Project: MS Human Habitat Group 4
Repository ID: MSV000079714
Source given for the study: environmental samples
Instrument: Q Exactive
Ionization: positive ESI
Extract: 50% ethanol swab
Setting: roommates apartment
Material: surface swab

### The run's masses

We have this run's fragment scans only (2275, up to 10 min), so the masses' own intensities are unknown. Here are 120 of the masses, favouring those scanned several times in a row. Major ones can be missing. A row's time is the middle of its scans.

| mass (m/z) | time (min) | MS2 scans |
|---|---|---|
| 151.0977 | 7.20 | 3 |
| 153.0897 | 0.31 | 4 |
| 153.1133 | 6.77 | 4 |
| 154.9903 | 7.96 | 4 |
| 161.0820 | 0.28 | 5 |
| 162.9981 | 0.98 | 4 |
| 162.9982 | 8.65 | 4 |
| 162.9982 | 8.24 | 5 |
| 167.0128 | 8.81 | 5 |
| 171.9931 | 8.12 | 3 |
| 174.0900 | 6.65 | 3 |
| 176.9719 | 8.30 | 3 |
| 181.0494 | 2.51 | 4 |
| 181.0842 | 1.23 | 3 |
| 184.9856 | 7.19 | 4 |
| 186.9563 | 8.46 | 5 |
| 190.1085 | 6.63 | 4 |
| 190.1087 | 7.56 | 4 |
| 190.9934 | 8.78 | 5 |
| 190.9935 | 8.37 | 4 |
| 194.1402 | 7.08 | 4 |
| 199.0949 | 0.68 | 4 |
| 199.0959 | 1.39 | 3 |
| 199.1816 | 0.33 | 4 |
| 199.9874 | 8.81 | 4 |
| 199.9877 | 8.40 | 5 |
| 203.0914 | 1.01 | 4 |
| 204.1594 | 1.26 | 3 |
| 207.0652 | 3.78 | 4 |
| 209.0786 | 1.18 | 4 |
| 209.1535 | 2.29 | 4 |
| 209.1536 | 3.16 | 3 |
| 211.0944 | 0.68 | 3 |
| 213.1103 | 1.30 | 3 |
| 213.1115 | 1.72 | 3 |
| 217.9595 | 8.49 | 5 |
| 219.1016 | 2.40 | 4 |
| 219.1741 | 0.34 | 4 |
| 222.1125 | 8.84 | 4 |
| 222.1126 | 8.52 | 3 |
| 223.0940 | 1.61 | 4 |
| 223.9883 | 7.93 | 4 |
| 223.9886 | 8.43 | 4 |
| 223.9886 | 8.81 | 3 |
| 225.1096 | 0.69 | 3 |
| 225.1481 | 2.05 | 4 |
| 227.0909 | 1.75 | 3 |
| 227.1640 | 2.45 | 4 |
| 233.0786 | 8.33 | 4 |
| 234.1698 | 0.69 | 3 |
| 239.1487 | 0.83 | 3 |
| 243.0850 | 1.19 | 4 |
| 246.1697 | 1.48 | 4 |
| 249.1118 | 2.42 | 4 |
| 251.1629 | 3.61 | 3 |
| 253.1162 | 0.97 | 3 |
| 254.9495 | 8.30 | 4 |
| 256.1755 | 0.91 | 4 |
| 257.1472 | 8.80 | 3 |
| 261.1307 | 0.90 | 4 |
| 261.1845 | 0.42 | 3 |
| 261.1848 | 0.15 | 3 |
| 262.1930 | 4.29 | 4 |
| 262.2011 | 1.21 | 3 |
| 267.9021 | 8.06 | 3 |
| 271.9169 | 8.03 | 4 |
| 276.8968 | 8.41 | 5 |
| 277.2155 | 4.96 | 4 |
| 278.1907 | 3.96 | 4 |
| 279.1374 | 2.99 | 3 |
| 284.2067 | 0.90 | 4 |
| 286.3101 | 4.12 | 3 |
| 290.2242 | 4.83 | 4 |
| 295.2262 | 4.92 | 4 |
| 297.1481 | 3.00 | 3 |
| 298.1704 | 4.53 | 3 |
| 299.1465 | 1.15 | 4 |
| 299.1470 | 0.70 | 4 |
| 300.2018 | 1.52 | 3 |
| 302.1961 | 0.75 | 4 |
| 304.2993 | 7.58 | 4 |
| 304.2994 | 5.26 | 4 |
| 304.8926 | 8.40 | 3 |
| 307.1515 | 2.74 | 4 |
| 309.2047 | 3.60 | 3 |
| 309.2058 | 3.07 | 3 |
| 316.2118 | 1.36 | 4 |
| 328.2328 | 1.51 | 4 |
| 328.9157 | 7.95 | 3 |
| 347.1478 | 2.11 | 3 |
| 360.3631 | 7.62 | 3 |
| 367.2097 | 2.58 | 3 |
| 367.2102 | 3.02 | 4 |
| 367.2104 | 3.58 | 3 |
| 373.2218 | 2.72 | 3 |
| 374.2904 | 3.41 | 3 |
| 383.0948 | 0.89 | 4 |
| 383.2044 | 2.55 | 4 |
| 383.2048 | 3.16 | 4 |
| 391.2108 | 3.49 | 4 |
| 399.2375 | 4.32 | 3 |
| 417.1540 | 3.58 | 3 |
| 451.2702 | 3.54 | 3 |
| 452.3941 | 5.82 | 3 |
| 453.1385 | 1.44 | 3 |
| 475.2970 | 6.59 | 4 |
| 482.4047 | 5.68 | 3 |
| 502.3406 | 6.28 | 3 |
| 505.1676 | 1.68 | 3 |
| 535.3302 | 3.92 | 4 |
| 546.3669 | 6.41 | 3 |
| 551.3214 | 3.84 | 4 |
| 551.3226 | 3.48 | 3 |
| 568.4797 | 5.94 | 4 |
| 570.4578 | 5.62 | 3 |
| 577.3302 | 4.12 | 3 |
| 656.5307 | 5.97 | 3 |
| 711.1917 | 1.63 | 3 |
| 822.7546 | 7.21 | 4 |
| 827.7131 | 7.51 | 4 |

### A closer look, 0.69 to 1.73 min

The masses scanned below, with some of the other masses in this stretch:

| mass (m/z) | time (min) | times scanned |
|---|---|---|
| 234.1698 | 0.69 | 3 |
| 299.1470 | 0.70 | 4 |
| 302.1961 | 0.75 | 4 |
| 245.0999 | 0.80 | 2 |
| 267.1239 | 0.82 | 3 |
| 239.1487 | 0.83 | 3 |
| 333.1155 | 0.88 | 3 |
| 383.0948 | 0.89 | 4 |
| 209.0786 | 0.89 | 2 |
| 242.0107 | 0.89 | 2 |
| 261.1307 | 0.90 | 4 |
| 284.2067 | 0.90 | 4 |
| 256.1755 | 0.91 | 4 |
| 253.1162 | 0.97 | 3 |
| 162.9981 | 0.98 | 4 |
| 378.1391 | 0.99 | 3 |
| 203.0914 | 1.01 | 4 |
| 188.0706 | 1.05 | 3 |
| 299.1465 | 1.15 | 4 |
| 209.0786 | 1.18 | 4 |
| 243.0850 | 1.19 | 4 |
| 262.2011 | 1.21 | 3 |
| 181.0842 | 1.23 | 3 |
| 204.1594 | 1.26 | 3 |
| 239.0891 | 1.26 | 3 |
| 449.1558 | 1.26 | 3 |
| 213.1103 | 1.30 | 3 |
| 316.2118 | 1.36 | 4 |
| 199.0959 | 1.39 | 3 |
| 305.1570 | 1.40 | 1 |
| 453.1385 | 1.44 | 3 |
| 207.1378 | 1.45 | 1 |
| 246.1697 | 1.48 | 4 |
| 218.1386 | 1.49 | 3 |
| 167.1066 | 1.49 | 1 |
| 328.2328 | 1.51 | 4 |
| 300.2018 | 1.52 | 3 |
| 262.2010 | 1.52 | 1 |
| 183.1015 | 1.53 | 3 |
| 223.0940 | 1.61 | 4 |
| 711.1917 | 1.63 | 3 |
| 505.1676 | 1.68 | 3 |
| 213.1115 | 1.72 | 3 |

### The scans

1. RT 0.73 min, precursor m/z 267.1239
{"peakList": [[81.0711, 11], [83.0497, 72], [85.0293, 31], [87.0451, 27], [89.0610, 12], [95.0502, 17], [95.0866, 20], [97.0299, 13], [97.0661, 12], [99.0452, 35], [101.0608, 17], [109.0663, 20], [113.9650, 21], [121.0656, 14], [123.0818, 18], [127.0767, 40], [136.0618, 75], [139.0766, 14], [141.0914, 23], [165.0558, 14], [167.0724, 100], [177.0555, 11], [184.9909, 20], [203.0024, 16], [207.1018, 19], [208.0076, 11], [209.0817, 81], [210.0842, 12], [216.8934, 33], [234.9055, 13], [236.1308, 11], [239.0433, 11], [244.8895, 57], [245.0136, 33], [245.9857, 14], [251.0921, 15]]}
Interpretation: Neutral losses: C6H10O4 to 121.0656. By mass alone: 141.0914 C8H13O2+, 83.0497 C5H7O+.

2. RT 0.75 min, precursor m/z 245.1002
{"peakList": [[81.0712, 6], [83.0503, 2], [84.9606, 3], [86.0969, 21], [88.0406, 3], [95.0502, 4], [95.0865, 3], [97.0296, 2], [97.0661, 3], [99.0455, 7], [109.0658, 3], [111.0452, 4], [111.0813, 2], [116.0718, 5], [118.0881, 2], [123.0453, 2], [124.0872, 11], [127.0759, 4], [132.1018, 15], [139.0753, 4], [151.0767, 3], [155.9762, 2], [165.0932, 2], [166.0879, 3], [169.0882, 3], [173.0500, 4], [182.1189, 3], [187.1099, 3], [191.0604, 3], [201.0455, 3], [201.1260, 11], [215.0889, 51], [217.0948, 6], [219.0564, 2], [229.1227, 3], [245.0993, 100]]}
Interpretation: Neutral losses: CH2O to 215.0889. By mass alone: 124.0872 C6H10N3+, 86.0969 C5H12N+.

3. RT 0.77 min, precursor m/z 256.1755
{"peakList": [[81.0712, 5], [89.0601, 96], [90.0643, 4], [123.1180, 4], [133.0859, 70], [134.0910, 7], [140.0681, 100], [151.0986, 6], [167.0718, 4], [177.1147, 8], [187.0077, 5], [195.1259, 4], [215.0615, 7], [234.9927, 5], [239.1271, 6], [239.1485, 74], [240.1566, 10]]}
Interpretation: Ion formula C10H26NO6+; adduct and structure open. Another ion of the same compound would help confirm this. Estimated probability 0.95.
Peak assignments:
- m/z 89.0601 C4H9O2+
- m/z 133.0859 C6H13O3+
- m/z 239.1485 C10H23O6+

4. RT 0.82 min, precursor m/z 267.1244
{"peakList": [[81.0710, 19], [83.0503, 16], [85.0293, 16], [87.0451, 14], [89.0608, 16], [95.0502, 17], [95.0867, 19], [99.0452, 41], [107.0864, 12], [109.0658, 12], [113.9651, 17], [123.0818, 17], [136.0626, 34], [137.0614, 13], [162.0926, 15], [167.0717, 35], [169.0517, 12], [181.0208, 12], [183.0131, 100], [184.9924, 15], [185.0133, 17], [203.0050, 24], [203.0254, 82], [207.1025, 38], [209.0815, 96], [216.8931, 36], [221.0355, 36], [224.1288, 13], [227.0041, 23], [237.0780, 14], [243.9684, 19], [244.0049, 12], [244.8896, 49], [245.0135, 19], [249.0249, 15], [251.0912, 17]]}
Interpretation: Neutral losses: C2H4O2 to 207.1025.

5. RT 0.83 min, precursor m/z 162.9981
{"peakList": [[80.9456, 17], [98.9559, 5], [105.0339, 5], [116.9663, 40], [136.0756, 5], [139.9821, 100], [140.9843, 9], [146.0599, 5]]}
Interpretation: Reads as inorganic or metal-containing ion. Estimated probability 0.80.

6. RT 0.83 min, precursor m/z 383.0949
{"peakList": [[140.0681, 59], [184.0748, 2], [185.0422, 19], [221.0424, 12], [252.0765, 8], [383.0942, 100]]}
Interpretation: Ion formula C15H20NaO10+; adduct and structure open.

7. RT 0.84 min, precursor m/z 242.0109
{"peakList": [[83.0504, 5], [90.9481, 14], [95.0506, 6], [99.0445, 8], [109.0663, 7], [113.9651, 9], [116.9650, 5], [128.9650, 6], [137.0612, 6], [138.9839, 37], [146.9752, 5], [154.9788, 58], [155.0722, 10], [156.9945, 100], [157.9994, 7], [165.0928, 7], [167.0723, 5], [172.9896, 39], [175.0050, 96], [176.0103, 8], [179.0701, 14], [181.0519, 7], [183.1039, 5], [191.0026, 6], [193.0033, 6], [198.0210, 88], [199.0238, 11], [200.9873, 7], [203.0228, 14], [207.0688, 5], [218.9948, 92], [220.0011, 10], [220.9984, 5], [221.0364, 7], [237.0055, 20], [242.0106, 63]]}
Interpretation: Probably not a sample metabolite as such: iron adduct ion, FeC8H12NO4+. Estimated probability 0.91.

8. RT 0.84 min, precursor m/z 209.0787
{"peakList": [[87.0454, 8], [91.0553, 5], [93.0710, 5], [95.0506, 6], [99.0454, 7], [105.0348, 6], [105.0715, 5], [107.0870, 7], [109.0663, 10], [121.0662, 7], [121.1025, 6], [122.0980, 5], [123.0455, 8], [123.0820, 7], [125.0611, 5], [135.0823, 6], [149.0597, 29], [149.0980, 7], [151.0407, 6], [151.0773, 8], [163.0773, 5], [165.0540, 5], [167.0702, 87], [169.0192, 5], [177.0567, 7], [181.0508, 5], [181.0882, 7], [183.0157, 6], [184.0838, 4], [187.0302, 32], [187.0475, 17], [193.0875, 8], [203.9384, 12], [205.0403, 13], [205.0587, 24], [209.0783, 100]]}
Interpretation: C9H14NaO4+; most likely C9H14O4 as [M+Na]+. No structure assigned. This scan alone may not settle the call. Estimated probability 0.71.
Peak assignments:
- m/z 149.0597 C9H9O2+
- m/z 167.0702 C9H11O3+
- m/z 209.0783 precursor

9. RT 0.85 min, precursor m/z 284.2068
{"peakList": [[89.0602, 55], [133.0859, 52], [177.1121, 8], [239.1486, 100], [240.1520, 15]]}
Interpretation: Tentatively 3,6,9,12,15-Pentaoxaheptadecan-1-ol, CCOCCOCCOCCOCCOCCO (C12H26O6, [M+NH4]+). Estimated probability 0.55.
Peak assignments:
- m/z 89.0602 C4H9O2+
- m/z 133.0859 C6H13O3+
- m/z 239.1486 C10H23O6+
Chance of each structure for C12H26O6 [M+NH4]+:
- 3,6,9,12,15-Pentaoxaheptadecan-1-ol, CCOCCOCCOCCOCCOCCO 0.55
- something else 0.45

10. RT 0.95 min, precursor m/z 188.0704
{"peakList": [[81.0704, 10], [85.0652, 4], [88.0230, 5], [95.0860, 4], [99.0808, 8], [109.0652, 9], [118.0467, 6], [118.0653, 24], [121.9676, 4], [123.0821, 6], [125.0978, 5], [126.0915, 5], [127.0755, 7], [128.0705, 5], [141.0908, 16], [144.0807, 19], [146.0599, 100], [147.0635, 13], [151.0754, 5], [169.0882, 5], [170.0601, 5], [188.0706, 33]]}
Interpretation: Ion formula C11H10NO2+; adduct and structure open. Estimated probability 1.00.
Peak assignments:
- m/z 118.0653 C8H8N+
- m/z 144.0807 C10H10N+
- m/z 146.0599 C9H8NO+
- m/z 170.0601 C11H8NO+
- m/z 188.0706 precursor

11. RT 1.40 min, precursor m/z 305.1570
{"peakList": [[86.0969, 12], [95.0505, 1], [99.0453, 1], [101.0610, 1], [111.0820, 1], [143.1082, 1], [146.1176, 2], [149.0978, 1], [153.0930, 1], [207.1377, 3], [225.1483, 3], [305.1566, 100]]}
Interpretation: By mass alone: 146.1176 C7H16NO2+, 86.0969 C5H12N+.

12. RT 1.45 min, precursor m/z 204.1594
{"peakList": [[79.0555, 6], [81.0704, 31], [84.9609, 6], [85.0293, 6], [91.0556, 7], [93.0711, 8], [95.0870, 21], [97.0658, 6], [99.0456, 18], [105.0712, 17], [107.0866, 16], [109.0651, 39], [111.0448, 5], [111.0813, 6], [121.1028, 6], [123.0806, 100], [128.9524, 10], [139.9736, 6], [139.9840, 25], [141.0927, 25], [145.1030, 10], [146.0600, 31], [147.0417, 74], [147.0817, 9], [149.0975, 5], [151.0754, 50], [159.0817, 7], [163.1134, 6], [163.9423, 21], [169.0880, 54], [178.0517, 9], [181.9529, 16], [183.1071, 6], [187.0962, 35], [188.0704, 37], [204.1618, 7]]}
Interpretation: Tentative composition C10H22NO3+. The call may need more than this one scan. Some main peaks are unassigned, so the spectrum may be mixed.

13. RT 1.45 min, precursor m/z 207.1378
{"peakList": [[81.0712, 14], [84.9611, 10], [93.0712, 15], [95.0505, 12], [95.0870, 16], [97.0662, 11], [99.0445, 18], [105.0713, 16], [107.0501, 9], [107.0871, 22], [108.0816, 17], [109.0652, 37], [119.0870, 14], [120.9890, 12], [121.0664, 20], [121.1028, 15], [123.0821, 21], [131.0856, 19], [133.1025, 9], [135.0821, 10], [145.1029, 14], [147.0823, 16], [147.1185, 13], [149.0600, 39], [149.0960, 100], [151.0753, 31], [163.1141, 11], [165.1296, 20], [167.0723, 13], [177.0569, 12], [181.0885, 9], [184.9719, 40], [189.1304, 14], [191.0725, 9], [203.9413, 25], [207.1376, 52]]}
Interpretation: Ion formula C13H19O2+; adduct and structure open. This scan alone may not settle the call.

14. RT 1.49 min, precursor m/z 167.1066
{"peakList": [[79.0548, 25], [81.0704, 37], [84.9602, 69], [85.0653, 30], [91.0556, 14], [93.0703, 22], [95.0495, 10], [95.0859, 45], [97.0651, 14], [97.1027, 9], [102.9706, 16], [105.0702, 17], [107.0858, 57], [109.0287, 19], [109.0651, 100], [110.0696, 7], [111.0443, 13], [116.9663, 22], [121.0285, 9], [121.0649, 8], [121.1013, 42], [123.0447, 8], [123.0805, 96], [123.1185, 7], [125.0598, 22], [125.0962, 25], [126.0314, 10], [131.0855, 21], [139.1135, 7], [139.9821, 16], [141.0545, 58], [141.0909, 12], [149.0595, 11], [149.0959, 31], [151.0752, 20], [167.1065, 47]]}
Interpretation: C10H15O2+; most likely C10H14O2 as [M+H]+. No structure assigned. Estimated probability 0.86.
Peak assignments:
- m/z 79.0548 C6H7+
- m/z 81.0704 C6H9+
- m/z 85.0653 C5H9O+
- m/z 93.0703 C7H9+
- m/z 95.0495 C6H7O+
- m/z 95.0859 C7H11+
- m/z 97.0651 C6H9O+
- m/z 105.0702 C8H9+
- m/z 107.0858 C8H11+
- m/z 109.0287 C6H5O2+
- m/z 109.0651 C7H9O+
- m/z 111.0443 C6H7O2+
- m/z 121.0649 C8H9O+
- m/z 121.1013 C9H13+
- m/z 123.0447 C7H7O2+
- m/z 125.0598 C7H9O2+
- m/z 131.0855 C10H11+
- m/z 141.0909 C8H13O2+
- m/z 149.0959 C10H13O+
- m/z 151.0752 C9H11O2+
- m/z 167.1065 precursor

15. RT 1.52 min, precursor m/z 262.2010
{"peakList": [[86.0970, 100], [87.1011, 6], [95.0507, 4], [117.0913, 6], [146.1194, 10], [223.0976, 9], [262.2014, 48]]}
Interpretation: Tentative composition C13H28NO4+. The call may need more than this one scan. Estimated probability 0.66.
Peak assignments:
- m/z 86.0970 C5H12N+
- m/z 117.0913 C6H13O2+
- m/z 262.2014 precursor

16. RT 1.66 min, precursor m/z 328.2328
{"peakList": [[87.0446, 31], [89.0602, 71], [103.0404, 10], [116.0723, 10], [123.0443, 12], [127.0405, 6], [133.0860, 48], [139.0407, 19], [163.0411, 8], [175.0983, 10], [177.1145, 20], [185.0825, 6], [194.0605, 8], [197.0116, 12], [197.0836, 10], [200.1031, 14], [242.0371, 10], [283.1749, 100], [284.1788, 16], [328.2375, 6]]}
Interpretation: C14H34NO7+; most likely C14H30O7 as [M+NH4]+. No structure assigned. Estimated probability 0.74. Likely class: Organooxygen compounds.
Peak assignments:
- m/z 87.0446 C4H7O2+
- m/z 89.0602 C4H9O2+
- m/z 123.0443 C7H7O2+
- m/z 133.0860 C6H13O3+
- m/z 177.1145 C11H15NO+•
- m/z 283.1749 C12H27O7+

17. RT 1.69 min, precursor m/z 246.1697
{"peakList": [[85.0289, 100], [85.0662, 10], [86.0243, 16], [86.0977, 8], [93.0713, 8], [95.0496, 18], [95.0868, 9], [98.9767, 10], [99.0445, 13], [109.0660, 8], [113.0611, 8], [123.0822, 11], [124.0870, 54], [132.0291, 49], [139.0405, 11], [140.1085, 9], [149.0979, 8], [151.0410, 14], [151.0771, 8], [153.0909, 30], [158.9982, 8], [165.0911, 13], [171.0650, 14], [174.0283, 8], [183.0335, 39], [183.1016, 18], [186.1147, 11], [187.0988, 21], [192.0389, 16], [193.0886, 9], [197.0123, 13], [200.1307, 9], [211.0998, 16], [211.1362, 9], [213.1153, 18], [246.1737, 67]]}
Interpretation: By mass alone: 124.0870 C6H10N3+, 99.0445 C5H7O2+, 86.0243 C3H4NO2+, 85.0289 C4H5O2+.

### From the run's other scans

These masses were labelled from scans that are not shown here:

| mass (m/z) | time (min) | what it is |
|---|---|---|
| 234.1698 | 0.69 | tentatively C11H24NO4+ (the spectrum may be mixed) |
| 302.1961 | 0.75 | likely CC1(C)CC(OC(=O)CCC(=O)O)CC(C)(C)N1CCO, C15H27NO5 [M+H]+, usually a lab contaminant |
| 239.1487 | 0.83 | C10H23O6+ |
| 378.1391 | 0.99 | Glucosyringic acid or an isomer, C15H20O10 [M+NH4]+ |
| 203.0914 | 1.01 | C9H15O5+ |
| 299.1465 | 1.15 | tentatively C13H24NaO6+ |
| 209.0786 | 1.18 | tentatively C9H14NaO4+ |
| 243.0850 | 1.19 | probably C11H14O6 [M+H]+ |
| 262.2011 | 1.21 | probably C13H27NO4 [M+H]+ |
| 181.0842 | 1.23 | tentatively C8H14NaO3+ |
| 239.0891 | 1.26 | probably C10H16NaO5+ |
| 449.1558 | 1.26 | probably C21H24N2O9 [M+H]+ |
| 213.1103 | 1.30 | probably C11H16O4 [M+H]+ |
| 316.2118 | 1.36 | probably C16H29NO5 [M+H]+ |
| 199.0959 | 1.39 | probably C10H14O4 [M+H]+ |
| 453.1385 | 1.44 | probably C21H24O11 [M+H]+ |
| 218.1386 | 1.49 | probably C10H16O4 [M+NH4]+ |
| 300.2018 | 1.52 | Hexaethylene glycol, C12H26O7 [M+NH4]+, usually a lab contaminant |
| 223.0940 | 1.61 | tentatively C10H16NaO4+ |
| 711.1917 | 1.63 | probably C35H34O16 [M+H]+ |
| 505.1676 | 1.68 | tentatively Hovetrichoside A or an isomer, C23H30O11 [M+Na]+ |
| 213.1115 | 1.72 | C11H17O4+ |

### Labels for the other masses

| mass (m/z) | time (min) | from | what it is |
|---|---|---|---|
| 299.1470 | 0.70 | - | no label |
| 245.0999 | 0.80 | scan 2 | no label |
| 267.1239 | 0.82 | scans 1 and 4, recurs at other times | no label (perhaps background, or a peak's tail) |
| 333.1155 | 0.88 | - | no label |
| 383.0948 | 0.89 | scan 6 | probably C15H20NaO10+ |
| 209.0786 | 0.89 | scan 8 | probably C9H14O4 [M+Na]+ |
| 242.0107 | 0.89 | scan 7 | probably an iron adduct ion |
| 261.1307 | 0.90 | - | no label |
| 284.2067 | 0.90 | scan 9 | tentatively 3,6,9,12,15-Pentaoxaheptadecan-1-ol, C12H26O6 [M+NH4]+, usually a lab contaminant |
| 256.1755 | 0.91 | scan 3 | probably C10H26NO6+ |
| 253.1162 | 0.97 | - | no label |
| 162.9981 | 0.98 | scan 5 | probably an inorganic or metal-containing ion |
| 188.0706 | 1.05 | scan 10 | C11H10NO2+ |
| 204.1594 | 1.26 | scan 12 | tentatively C10H22NO3+ (the spectrum may be mixed) |
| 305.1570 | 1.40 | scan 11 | no label |
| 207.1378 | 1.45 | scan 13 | probably C13H19O2+ |
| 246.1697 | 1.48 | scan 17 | no label |
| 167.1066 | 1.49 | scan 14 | probably C10H14O2 [M+H]+ |
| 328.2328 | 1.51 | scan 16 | probably C14H30O7 [M+NH4]+ |
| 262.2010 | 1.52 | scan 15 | tentatively C13H28NO4+ |
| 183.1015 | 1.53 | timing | probably [M+H-H2O]+ of the molecule that gives 218.1386 (C10H16O4) |

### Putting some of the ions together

- At 1.49 min, 2 masses probably come from one molecule, C10H16O4: 218.1386 [M+NH4]+ and 183.1015 [M+H-H2O]+.